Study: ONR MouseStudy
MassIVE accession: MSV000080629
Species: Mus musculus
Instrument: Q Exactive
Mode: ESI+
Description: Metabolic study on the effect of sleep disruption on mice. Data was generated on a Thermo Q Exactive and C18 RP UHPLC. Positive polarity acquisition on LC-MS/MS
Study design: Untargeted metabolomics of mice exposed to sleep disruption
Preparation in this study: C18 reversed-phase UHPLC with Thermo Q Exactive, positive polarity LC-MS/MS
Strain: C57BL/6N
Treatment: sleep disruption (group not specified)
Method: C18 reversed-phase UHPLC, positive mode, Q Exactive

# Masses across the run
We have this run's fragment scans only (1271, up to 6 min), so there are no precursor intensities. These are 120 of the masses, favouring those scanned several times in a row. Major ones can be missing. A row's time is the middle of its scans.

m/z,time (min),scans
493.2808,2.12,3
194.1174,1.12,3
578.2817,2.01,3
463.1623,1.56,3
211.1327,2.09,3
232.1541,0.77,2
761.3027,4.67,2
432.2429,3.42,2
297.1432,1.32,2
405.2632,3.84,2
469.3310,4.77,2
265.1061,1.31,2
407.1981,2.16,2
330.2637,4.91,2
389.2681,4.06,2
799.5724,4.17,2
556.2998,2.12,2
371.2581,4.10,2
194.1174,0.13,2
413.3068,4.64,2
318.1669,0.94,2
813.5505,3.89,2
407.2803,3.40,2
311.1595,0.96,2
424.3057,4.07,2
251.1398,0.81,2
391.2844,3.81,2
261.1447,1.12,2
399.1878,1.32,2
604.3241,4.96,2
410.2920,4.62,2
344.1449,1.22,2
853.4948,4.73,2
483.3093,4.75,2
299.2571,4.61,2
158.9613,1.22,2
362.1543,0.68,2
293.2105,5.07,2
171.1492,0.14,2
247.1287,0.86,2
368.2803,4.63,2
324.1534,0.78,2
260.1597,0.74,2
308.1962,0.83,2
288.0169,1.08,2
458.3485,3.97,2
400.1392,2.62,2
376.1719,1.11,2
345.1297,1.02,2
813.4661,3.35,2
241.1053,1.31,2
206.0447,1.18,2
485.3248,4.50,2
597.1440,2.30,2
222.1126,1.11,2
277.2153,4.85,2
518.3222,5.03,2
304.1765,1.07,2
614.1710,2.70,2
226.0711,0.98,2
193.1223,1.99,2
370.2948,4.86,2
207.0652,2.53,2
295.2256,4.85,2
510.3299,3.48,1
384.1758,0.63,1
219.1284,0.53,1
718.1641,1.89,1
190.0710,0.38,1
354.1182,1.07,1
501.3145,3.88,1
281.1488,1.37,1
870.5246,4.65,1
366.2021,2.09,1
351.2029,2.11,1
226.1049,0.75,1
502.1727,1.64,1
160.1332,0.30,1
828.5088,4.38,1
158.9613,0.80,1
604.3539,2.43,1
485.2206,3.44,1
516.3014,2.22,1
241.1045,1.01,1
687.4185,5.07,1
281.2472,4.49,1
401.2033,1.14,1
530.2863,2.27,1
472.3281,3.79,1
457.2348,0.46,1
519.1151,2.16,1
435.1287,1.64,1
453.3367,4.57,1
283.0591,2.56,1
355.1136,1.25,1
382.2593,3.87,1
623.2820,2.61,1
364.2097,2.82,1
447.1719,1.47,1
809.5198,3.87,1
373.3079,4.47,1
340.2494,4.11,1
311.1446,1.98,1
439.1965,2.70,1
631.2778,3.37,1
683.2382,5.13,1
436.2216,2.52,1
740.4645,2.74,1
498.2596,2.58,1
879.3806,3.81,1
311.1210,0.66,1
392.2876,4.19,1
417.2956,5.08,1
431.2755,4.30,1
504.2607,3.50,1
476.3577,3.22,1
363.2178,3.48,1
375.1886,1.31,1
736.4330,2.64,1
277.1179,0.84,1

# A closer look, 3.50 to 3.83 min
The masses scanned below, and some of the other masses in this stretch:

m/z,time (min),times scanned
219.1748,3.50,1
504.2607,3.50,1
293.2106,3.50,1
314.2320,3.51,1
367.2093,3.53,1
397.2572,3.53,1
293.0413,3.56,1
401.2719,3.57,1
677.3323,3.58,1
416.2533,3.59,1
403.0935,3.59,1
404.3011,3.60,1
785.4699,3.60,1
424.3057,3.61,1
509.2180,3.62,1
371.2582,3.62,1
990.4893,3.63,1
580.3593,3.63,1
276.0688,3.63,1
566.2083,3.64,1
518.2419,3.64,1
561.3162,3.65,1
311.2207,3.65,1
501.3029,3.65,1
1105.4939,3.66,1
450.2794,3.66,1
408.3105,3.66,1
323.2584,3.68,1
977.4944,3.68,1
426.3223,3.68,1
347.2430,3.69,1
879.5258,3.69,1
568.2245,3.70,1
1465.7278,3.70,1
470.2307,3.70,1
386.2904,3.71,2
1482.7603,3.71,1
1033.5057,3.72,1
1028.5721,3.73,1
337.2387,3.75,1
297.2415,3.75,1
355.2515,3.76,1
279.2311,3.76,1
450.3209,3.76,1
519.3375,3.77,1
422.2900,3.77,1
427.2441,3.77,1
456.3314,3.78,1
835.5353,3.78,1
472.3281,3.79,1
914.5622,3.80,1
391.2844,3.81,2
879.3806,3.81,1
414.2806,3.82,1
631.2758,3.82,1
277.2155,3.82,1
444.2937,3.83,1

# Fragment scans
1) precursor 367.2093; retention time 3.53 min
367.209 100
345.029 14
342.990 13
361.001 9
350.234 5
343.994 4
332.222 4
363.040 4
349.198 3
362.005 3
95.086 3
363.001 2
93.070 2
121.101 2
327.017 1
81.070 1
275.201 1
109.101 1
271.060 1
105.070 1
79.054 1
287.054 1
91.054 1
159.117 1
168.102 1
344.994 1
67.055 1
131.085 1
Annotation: C18H32NaO6+; most likely C18H32O6 as [M+Na]+. No structure assigned.

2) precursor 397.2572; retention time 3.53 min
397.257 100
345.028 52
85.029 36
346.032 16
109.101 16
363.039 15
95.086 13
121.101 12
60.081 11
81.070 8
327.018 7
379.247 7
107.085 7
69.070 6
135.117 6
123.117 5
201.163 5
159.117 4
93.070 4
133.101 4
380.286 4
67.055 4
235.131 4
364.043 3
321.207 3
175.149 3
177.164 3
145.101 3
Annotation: Ion formula probably C22H37O6+. A better scan would help confirm this.
Peak formulas, by exact mass: 397.257 C22H37O6+ precursor | 379.247 C22H35O5+ (loss of H2O) | 321.207 C19H29O4+ (loss of C3H8O2) | 201.163 C15H21+ | 177.164 C13H21+ | 175.149 C13H19+ | 159.117 C12H15+ | 145.101 C11H13+ | 135.117 C10H15+ | 133.101 C10H13+ | 123.117 C9H15+ | 121.101 C9H13+ | 109.101 C8H13+ | 107.085 C8H11+ | 95.086 C7H11+ | 93.070 C7H9+ | 85.029 C4H5O2+ | 81.070 C6H9+ | 69.070 C5H9+ | 67.055 C5H7+

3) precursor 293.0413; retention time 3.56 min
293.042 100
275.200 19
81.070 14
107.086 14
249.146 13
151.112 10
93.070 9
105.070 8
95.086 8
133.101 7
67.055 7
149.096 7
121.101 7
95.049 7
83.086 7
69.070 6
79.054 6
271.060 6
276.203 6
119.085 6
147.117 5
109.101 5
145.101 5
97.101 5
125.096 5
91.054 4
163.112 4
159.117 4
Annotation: Fragments with one fitting formula: 125.096 C8H13O+, 109.101 C8H13+, 107.086 C8H11+, 105.070 C8H9+, 97.101 C7H13+, 95.086 C7H11+, 93.070 C7H9+, 91.054 C7H7+, 83.086 C6H11+, 81.070 C6H9+, 79.054 C6H7+, 69.070 C5H9+, 67.055 C5H7+. Commonly read as 91.054 (benzyl or tropylium), though other structures fit.

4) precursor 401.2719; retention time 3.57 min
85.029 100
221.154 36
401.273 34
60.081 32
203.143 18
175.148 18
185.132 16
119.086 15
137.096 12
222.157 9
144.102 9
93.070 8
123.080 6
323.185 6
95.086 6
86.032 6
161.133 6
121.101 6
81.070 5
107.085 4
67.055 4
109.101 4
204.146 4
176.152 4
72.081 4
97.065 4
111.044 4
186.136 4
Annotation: Fragments with one fitting formula: 161.133 C12H17+, 121.101 C9H13+, 119.086 C9H11+, 95.086 C7H11+, 93.070 C7H9+, 85.029 C4H5O2+, 81.070 C6H9+, 60.081 C3H10N+. Commonly read as 85.029 (the acylcarnitine marker), though other structures fit.

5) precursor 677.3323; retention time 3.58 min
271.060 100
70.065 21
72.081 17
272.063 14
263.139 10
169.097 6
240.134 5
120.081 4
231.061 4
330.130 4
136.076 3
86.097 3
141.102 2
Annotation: Ion formula probably C40H45N4O6+. Another ion of the same compound would help confirm this.
Peak formulas, by exact mass: 271.060 C15H11O5+ | 263.139 C14H19N2O3+ | 240.134 C11H18N3O3+ | 169.097 C8H13N2O2+ | 72.081 C4H10N+ | 70.065 C4H8N+

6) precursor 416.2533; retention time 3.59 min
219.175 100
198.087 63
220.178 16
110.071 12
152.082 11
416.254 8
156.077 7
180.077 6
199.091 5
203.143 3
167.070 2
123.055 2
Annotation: C23H34N3O4+; most likely C23H33N3O4 as [M+H]+. No structure assigned.
Candidates for C23H33N3O4 [M+H]+, with the chance of each: CC(=O)NC(Cc1cncn1Cc1cc(C(C)(C)C)c(O)c(C(C)(C)C)c1)C(=O)O (in silico) 0.11 | CC(=O)NC(Cc1cn(Cc2cc(C(C)(C)C)c(O)c(C(C)(C)C)c2)cn1)C(=O)O (in silico) 0.04 | not listed 0.85
Peak formulas, by exact mass: 416.254 C23H34N3O4+ precursor | 219.175 C15H23O+ | 198.087 C8H12N3O3+ | 180.077 C8H10N3O2+ | 156.077 C6H10N3O2+ | 152.082 C7H10N3O+ | 110.071 C5H8N3+

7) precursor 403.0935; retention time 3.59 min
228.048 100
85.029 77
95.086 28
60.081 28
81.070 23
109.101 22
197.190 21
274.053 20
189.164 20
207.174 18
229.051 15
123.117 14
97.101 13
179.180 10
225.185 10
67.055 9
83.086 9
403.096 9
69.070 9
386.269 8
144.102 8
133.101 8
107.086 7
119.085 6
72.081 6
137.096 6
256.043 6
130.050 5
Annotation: Tentative formulas, best first: C12H24N2O9PS+, score 0.09. Precursor loses C5H7NO3 to 274.053. Fragments with one fitting formula: 137.096 C9H13O+, 133.101 C10H13+, 130.050 C5H8NO3+, 123.117 C9H15+, 119.085 C9H11+, 109.101 C8H13+, 107.086 C8H11+, 97.101 C7H13+, 95.086 C7H11+, 85.029 C4H5O2+, 83.086 C6H11+, 81.070 C6H9+, 72.081 C4H10N+, 69.070 C5H9+, 67.055 C5H7+, 60.081 C3H10N+. Commonly read as 85.029 (the acylcarnitine marker), though other structures fit.

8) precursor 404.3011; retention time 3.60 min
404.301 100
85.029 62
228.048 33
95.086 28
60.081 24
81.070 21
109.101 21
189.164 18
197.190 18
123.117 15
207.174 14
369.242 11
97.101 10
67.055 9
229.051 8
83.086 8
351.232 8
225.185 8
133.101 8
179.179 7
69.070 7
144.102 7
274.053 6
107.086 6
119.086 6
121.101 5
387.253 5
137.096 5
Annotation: CAR 14:0;O2, C21H41NO6, [M+H]+; acylcarnitine by its class-specific fragments.
Peak formulas, by exact mass: 404.301 C21H42NO6+ precursor | 225.185 C14H25O2+ | 207.174 C14H23O+ | 197.190 C13H25O+ | 189.164 C14H21+ | 179.179 C13H23+ | 144.102 C7H14NO2+ | 137.096 C9H13O+ | 133.101 C10H13+ | 123.117 C9H15+ | 121.101 C9H13+ | 119.086 C9H11+ | 109.101 C8H13+ | 107.086 C8H11+ | 97.101 C7H13+ | 95.086 C7H11+ | 85.029 C4H5O2+ | 83.086 C6H11+ | 81.070 C6H9+ | 69.070 C5H9+ | 67.055 C5H7+ | 60.081 C3H10N+

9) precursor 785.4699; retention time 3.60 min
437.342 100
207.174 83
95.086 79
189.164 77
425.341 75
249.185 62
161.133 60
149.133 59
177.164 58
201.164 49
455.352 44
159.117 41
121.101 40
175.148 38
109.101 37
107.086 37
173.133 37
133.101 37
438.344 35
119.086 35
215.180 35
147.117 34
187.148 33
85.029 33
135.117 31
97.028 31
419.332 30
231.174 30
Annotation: Fragments with one fitting formula: 173.133 C13H17+, 161.133 C12H17+, 159.117 C12H15+, 149.133 C11H17+, 147.117 C11H15+, 135.117 C10H15+, 133.101 C10H13+, 121.101 C9H13+, 119.086 C9H11+, 109.101 C8H13+, 107.086 C8H11+, 95.086 C7H11+, 85.029 C4H5O2+.

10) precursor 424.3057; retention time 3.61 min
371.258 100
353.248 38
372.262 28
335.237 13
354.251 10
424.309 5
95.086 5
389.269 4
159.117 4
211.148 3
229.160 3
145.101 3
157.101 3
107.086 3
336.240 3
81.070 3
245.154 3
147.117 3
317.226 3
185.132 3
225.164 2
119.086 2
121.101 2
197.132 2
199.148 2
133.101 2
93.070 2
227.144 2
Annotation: Likely 3-Dehydrocholic acid, CC(CCC(=O)O)C1CCC2C3C(O)CC4CC(=O)CCC4(C)C3CC(O)C12C or a close isomer (C24H38O5, [M+NH4]+). Class: Steroids and steroid derivatives.
Candidates for C24H38O5 [M+NH4]+, with the chance of each: 3-Dehydrocholic acid, CC(CCC(=O)O)C1CCC2C3C(O)CC4CC(=O)CCC4(C)C3CC(O)C12C 0.39 | not listed 0.61
Peak formulas, by exact mass: 424.309 C24H42NO5+ precursor | 389.269 C24H37O4+ (loss of H2O + NH3) | 371.258 C24H35O3+ (loss of 2 H2O + NH3) | 353.248 C24H33O2+ | 335.237 C24H31O+ | 159.117 C12H15+ | 95.086 C7H11+

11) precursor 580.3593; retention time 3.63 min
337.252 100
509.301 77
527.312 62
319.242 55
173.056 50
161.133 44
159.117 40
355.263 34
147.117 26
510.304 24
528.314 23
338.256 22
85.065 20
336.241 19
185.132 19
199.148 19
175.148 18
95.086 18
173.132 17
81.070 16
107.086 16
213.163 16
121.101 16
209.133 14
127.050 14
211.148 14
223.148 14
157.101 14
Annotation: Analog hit: Citrulline-gMCA | CC(CCC(=O)NC(CCCNC(N)=O)C(=O)O)C1CCC2C3C(O)C(O)C4CC(O)CCC4(C)C3CCC12C | [M+H]+ | delta +13.9793 | +O -H2. That gives C30H49N3O8 ([M+H]+). The scaffold is a hypothesis.
Peak formulas, by exact mass: 527.312 C30H43N2O6+ (loss of 2 H2O + NH3) | 509.301 C30H41N2O5+ | 355.263 C24H35O2+ | 337.252 C24H33O+ | 223.148 C17H19+ | 213.163 C16H21+ | 211.148 C16H19+ | 209.133 C16H17+ | 199.148 C15H19+ | 185.132 C14H17+ | 175.148 C13H19+ | 173.132 C13H17+ | 173.056 C6H9N2O4+ | 161.133 C12H17+ | 159.117 C12H15+ | 147.117 C11H15+ | 127.050 C5H7N2O2+ | 121.101 C9H13+

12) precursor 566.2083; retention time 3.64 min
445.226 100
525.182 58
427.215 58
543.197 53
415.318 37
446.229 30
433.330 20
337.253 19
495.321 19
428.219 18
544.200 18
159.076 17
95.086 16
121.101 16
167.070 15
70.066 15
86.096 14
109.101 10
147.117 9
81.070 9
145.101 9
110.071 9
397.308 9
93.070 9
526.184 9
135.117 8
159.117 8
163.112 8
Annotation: Fragments with one fitting formula: 163.112 C11H15O+, 159.117 C12H15+, 159.076 C6H11N2O3+, 147.117 C11H15+, 145.101 C11H13+, 135.117 C10H15+, 121.101 C9H13+, 109.101 C8H13+, 95.086 C7H11+, 93.070 C7H9+, 86.096 C5H12N+, 81.070 C6H9+, 70.066 C4H8N+.

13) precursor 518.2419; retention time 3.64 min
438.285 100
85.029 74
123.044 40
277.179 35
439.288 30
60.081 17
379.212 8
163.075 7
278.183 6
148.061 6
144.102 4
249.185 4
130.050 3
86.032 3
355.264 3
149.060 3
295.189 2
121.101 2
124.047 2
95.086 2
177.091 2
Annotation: C24H40NO9S+; most likely C24H39NO9S as [M+H]+. No structure assigned. Class: Fatty Acyls.
Candidates for C24H39NO9S [M+H]+, with the chance of each: C[N+](C)(C)CC(CC(=O)[O-])OC(=O)CCCCCCCCCCc1cc(O)cc(OS(=O)(=O)O)c1 (in silico) 0.16 | not listed 0.84
Peak formulas, by exact mass: 438.285 C24H40NO6+ (loss of SO3) | 379.212 C21H31O6+ | 277.179 C17H25O3+ | 163.075 C10H11O2+ | 148.061 C5H10NO4+ | 144.102 C7H14NO2+ | 123.044 C7H7O2+ | 85.029 C4H5O2+ | 60.081 C3H10N+

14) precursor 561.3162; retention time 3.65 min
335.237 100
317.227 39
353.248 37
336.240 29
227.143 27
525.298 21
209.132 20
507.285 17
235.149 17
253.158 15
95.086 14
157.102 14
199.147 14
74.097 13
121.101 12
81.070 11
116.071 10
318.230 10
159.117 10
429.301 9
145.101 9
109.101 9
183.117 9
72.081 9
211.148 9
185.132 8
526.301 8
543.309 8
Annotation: C30H45N2O8+; most likely C30H44N2O8 as [M+H]+. No structure assigned.
Candidates for C30H44N2O8 [M+H]+, with the chance of each: CC(CCC(=O)NCC(=O)ON1C(=O)CCC1=O)C1CCC2C3C(=O)CC4CC(O)CCC4(C)C3CC(O)C12C (in silico) 0.11 | not listed 0.89
Peak formulas, by exact mass: 543.309 C30H43N2O7+ (loss of H2O) | 525.298 C30H41N2O6+ (loss of 2 H2O) | 507.285 C30H39N2O5+ (loss of 3 H2O) | 429.301 C27H41O4+ | 353.248 C24H33O2+ | 335.237 C24H31O+ | 317.227 C24H29+ | 253.158 C18H21O+ | 235.149 C18H19+ | 227.143 C16H19O+ | 211.148 C16H19+ | 209.132 C16H17+ | 199.147 C15H19+ | 185.132 C14H17+ | 183.117 C14H15+ | 159.117 C12H15+ | 157.102 C12H13+ | 145.101 C11H13+ | 121.101 C9H13+ | 116.071 C5H10NO2+ | 109.101 C8H13+ | 95.086 C7H11+ | 81.070 C6H9+ | 74.097 C4H12N+ | 72.081 C4H10N+

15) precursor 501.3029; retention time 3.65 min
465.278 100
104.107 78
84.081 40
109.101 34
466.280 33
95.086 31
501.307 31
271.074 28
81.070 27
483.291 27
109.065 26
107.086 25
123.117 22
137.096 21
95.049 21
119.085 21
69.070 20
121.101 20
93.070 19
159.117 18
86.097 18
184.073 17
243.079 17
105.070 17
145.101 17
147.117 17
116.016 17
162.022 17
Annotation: Precursor loses H2O to 483.291. Fragments with one fitting formula: 159.117 C12H15+, 147.117 C11H15+, 145.101 C11H13+, 123.117 C9H15+, 121.101 C9H13+, 119.085 C9H11+, 109.101 C8H13+, 109.065 C7H9O+, 107.086 C8H11+, 105.070 C8H9+, 104.107 C5H14NO+, 95.086 C7H11+, 95.049 C6H7O+, 93.070 C7H9+, 86.097 C5H12N+, 84.081 C5H10N+, 81.070 C6H9+, 69.070 C5H9+. Commonly read as 104.107 (choline), 84.081 (lysine or pipecolate immonium), though other structures fit.

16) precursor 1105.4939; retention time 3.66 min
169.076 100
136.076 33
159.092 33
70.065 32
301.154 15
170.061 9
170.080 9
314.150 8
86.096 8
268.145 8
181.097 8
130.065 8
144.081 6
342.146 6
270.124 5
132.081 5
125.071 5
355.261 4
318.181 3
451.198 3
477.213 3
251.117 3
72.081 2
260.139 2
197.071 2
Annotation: Fragments with one fitting formula: 159.092 C10H11N2+, 144.081 C10H10N+, 132.081 C9H10N+, 130.065 C9H8N+, 86.096 C5H12N+, 70.065 C4H8N+. Commonly read as 159.092 (tryptophan immonium), 70.065 (proline immonium), though other structures fit.

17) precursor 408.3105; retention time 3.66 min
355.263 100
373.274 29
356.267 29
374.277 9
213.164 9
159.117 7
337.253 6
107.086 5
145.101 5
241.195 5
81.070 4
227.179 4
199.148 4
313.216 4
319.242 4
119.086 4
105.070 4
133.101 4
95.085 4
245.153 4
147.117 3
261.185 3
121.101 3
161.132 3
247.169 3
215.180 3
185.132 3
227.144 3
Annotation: Tentatively 7alpha-hydroxy-3-oxo-5beta-cholan-24-oate, CC(CCC(=O)O)C1CCC2C3C(O)CC4CC(=O)CCC4(C)C3CCC12C or a related isomer (C24H38O4, [M+NH4]+). Class: Steroids and steroid derivatives.
Peak formulas, by exact mass: 373.274 C24H37O3+ (loss of H2O + NH3) | 355.263 C24H35O2+ (loss of 2 H2O + NH3) | 337.253 C24H33O+ | 319.242 C24H31+ | 313.216 C21H29O2+ | 213.164 C16H21+ | 199.148 C15H19+ | 159.117 C12H15+ | 145.101 C11H13+ | 119.086 C9H11+ | 107.086 C8H11+ | 105.070 C8H9+ | 81.070 C6H9+

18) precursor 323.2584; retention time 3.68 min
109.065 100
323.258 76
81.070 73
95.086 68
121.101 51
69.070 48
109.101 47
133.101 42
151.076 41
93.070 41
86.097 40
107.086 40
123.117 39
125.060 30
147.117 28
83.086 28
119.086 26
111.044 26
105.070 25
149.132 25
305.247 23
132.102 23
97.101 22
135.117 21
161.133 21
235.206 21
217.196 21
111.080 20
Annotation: Precursor loses H2O to 305.247. Fragments with one fitting formula: 161.133 C12H17+, 149.132 C11H17+, 147.117 C11H15+, 135.117 C10H15+, 133.101 C10H13+, 125.060 C7H9O2+, 123.117 C9H15+, 121.101 C9H13+, 119.086 C9H11+, 111.044 C6H7O2+, 109.101 C8H13+, 109.065 C7H9O+, 107.086 C8H11+, 105.070 C8H9+, 97.101 C7H13+, 95.086 C7H11+, 93.070 C7H9+, 86.097 C5H12N+, 83.086 C6H11+, 81.070 C6H9+, 69.070 C5H9+. Commonly read as 86.097 (leucine or isoleucine immonium), though other structures fit.

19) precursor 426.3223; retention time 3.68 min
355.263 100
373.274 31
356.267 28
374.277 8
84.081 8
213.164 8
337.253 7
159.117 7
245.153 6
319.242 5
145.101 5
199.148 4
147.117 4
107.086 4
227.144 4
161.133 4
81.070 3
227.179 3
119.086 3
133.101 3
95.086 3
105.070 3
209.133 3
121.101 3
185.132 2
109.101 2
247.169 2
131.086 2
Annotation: Ion formula C24H44NO5+; adduct and structure open. Class: Steroids and steroid derivatives.
Peak formulas, by exact mass: 373.274 C24H37O3+ (loss of 2 H2O + NH3) | 355.263 C24H35O2+ | 337.253 C24H33O+ | 213.164 C16H21+ | 199.148 C15H19+ | 159.117 C12H15+ | 145.101 C11H13+

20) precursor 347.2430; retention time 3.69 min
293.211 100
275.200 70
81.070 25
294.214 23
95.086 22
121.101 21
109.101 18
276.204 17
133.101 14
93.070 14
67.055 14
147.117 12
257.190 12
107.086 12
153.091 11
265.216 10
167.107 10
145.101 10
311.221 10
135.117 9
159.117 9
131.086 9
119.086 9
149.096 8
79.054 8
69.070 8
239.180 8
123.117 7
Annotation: C18H35O6+; most likely C18H34O6 as [M+H]+. No structure assigned. Class: Fatty Acyls.
Peak formulas, by exact mass: 311.221 C18H31O4+ (loss of 2 H2O) | 293.211 C18H29O3+ (loss of 3 H2O) | 275.200 C18H27O2+ | 265.216 C17H29O2+ | 257.190 C18H25O+ | 167.107 C10H15O2+ | 159.117 C12H15+ | 153.091 C9H13O2+ | 149.096 C10H13O+ | 147.117 C11H15+ | 145.101 C11H13+ | 135.117 C10H15+ | 133.101 C10H13+ | 131.086 C10H11+ | 123.117 C9H15+ | 121.101 C9H13+ | 119.086 C9H11+ | 109.101 C8H13+ | 107.086 C8H11+ | 95.086 C7H11+ | 93.070 C7H9+ | 81.070 C6H9+ | 79.054 C6H7+ | 69.070 C5H9+ | 67.055 C5H7+

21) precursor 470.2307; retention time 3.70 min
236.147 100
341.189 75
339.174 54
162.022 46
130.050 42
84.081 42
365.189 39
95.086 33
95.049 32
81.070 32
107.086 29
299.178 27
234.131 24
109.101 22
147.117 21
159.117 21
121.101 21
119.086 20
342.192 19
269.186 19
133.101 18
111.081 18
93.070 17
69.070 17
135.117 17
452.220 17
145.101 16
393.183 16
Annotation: Ion formula probably C22H36N3O6S+.
Peak formulas, by exact mass: 452.220 C22H34N3O5S+ (loss of H2O) | 393.183 C20H29N2O4S+ (loss of C2H7NO2) | 365.189 C19H29N2O3S+ | 341.189 C17H29N2O3S+ | 339.174 C17H27N2O3S+ | 299.178 C15H27N2O2S+ | 269.186 C14H25N2O3+ | 236.147 C14H22NS+ | 234.131 C14H20NS+ | 162.022 C5H8NO3S+ | 159.117 C12H15+ | 147.117 C11H15+ | 145.101 C11H13+ | 135.117 C10H15+ | 133.101 C10H13+ | 130.050 C5H8NO3+ | 121.101 C9H13+ | 119.086 C9H11+ | 111.081 C7H11O+ | 109.101 C8H13+ | 107.086 C8H11+ | 95.086 C7H11+ | 95.049 C6H7O+ | 93.070 C7H9+ | 84.081 C5H10N+ | 81.070 C6H9+ | 69.070 C5H9+

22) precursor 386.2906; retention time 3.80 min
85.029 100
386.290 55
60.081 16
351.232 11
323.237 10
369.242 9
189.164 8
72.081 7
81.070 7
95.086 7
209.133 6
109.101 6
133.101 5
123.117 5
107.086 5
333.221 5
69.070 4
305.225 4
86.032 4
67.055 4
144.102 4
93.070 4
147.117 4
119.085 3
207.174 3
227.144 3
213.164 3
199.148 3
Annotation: Level 3: CAR 14:1;O | C21H39NO5 | [M+H]+.
Peak formulas, by exact mass: 386.290 C21H40NO5+ precursor | 209.133 C16H17+ | 189.164 C14H21+ | 144.102 C7H14NO2+ | 133.101 C10H13+ | 123.117 C9H15+ | 109.101 C8H13+ | 107.086 C8H11+ | 95.086 C7H11+ | 85.029 C4H5O2+ | 81.070 C6H9+ | 72.081 C4H10N+ | 69.070 C5H9+ | 67.055 C5H7+ | 60.081 C3H10N+

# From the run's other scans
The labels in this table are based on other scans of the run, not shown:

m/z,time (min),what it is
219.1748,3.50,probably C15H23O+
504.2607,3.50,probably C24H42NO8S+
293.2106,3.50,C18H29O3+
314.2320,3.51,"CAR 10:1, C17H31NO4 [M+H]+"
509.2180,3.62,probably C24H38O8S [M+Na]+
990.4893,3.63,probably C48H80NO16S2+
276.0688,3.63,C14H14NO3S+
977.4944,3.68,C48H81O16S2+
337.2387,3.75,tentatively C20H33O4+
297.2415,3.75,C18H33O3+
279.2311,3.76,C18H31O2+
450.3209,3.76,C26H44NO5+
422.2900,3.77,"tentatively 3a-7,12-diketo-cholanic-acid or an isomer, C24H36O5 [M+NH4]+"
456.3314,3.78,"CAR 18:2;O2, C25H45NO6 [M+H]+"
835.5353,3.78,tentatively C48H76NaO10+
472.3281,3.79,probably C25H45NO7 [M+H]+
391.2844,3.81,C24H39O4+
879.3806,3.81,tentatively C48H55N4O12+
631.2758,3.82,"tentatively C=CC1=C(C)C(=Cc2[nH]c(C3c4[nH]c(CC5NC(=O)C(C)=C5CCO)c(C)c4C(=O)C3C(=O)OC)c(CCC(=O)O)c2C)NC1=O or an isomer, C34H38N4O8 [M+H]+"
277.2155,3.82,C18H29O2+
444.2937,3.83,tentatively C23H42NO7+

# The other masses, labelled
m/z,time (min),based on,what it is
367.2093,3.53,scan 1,probably C18H32O6 [M+Na]+
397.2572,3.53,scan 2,tentatively C22H37O6+
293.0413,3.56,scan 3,unlabelled
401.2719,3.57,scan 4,unlabelled
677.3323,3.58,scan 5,tentatively C40H45N4O6+
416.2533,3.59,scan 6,probably C23H33N3O4 [M+H]+
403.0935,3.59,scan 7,unlabelled
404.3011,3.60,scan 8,"CAR 14:0;O2, C21H41NO6 [M+H]+"
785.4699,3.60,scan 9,unlabelled
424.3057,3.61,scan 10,"likely 3-Dehydrocholic acid or an isomer, C24H38O5 [M+NH4]+"
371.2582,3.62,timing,probably [M+H-2H2O]+ of the molecule that gives 424.3057 (likely 3-Dehydrocholic acid or an isomer)
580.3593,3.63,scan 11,probably C30H49N3O8 [M+H]+
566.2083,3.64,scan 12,unlabelled
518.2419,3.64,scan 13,probably C24H39NO9S [M+H]+
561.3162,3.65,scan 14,probably C30H44N2O8 [M+H]+
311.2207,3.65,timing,probably [M+H-2H2O]+ of the molecule that gives 347.2430 (C18H34O6)
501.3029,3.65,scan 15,unlabelled
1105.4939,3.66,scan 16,unlabelled
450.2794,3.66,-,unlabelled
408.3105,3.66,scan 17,"tentatively 7alpha-hydroxy-3-oxo-5beta-cholan-24-oate or an isomer, C24H38O4 [M+NH4]+"
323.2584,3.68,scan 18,unlabelled
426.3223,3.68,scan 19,C24H44NO5+
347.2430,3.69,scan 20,probably C18H34O6 [M+H]+
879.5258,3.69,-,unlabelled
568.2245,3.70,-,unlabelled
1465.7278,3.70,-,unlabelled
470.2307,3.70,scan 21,tentatively C22H36N3O6S+
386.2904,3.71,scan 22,"CAR 14:1;O, C21H39NO5 [M+H]+"
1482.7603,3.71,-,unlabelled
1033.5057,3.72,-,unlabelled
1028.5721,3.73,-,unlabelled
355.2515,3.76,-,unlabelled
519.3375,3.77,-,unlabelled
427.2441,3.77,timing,"probably [M+Na]+ of the molecule that gives 422.2900 (tentatively 3a-7,12-diketo-cholanic-acid or an isomer)"
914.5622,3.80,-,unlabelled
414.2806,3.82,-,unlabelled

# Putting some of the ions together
- At 3.61 min, 2 masses probably come from one molecule, likely 3-Dehydrocholic acid or an isomer (C24H38O5): 424.3057 [M+NH4]+ and 371.2582 [M+H-2H2O]+.
- At 3.69 min, 2 masses probably come from one molecule, C18H34O6: 347.2430 [M+H]+ and 311.2207 [M+H-2H2O]+.
- At 3.77 min, 2 masses probably come from one molecule, tentatively 3a-7,12-diketo-cholanic-acid or an isomer (C24H36O5): 422.2900 [M+NH4]+ and 427.2441 [M+Na]+.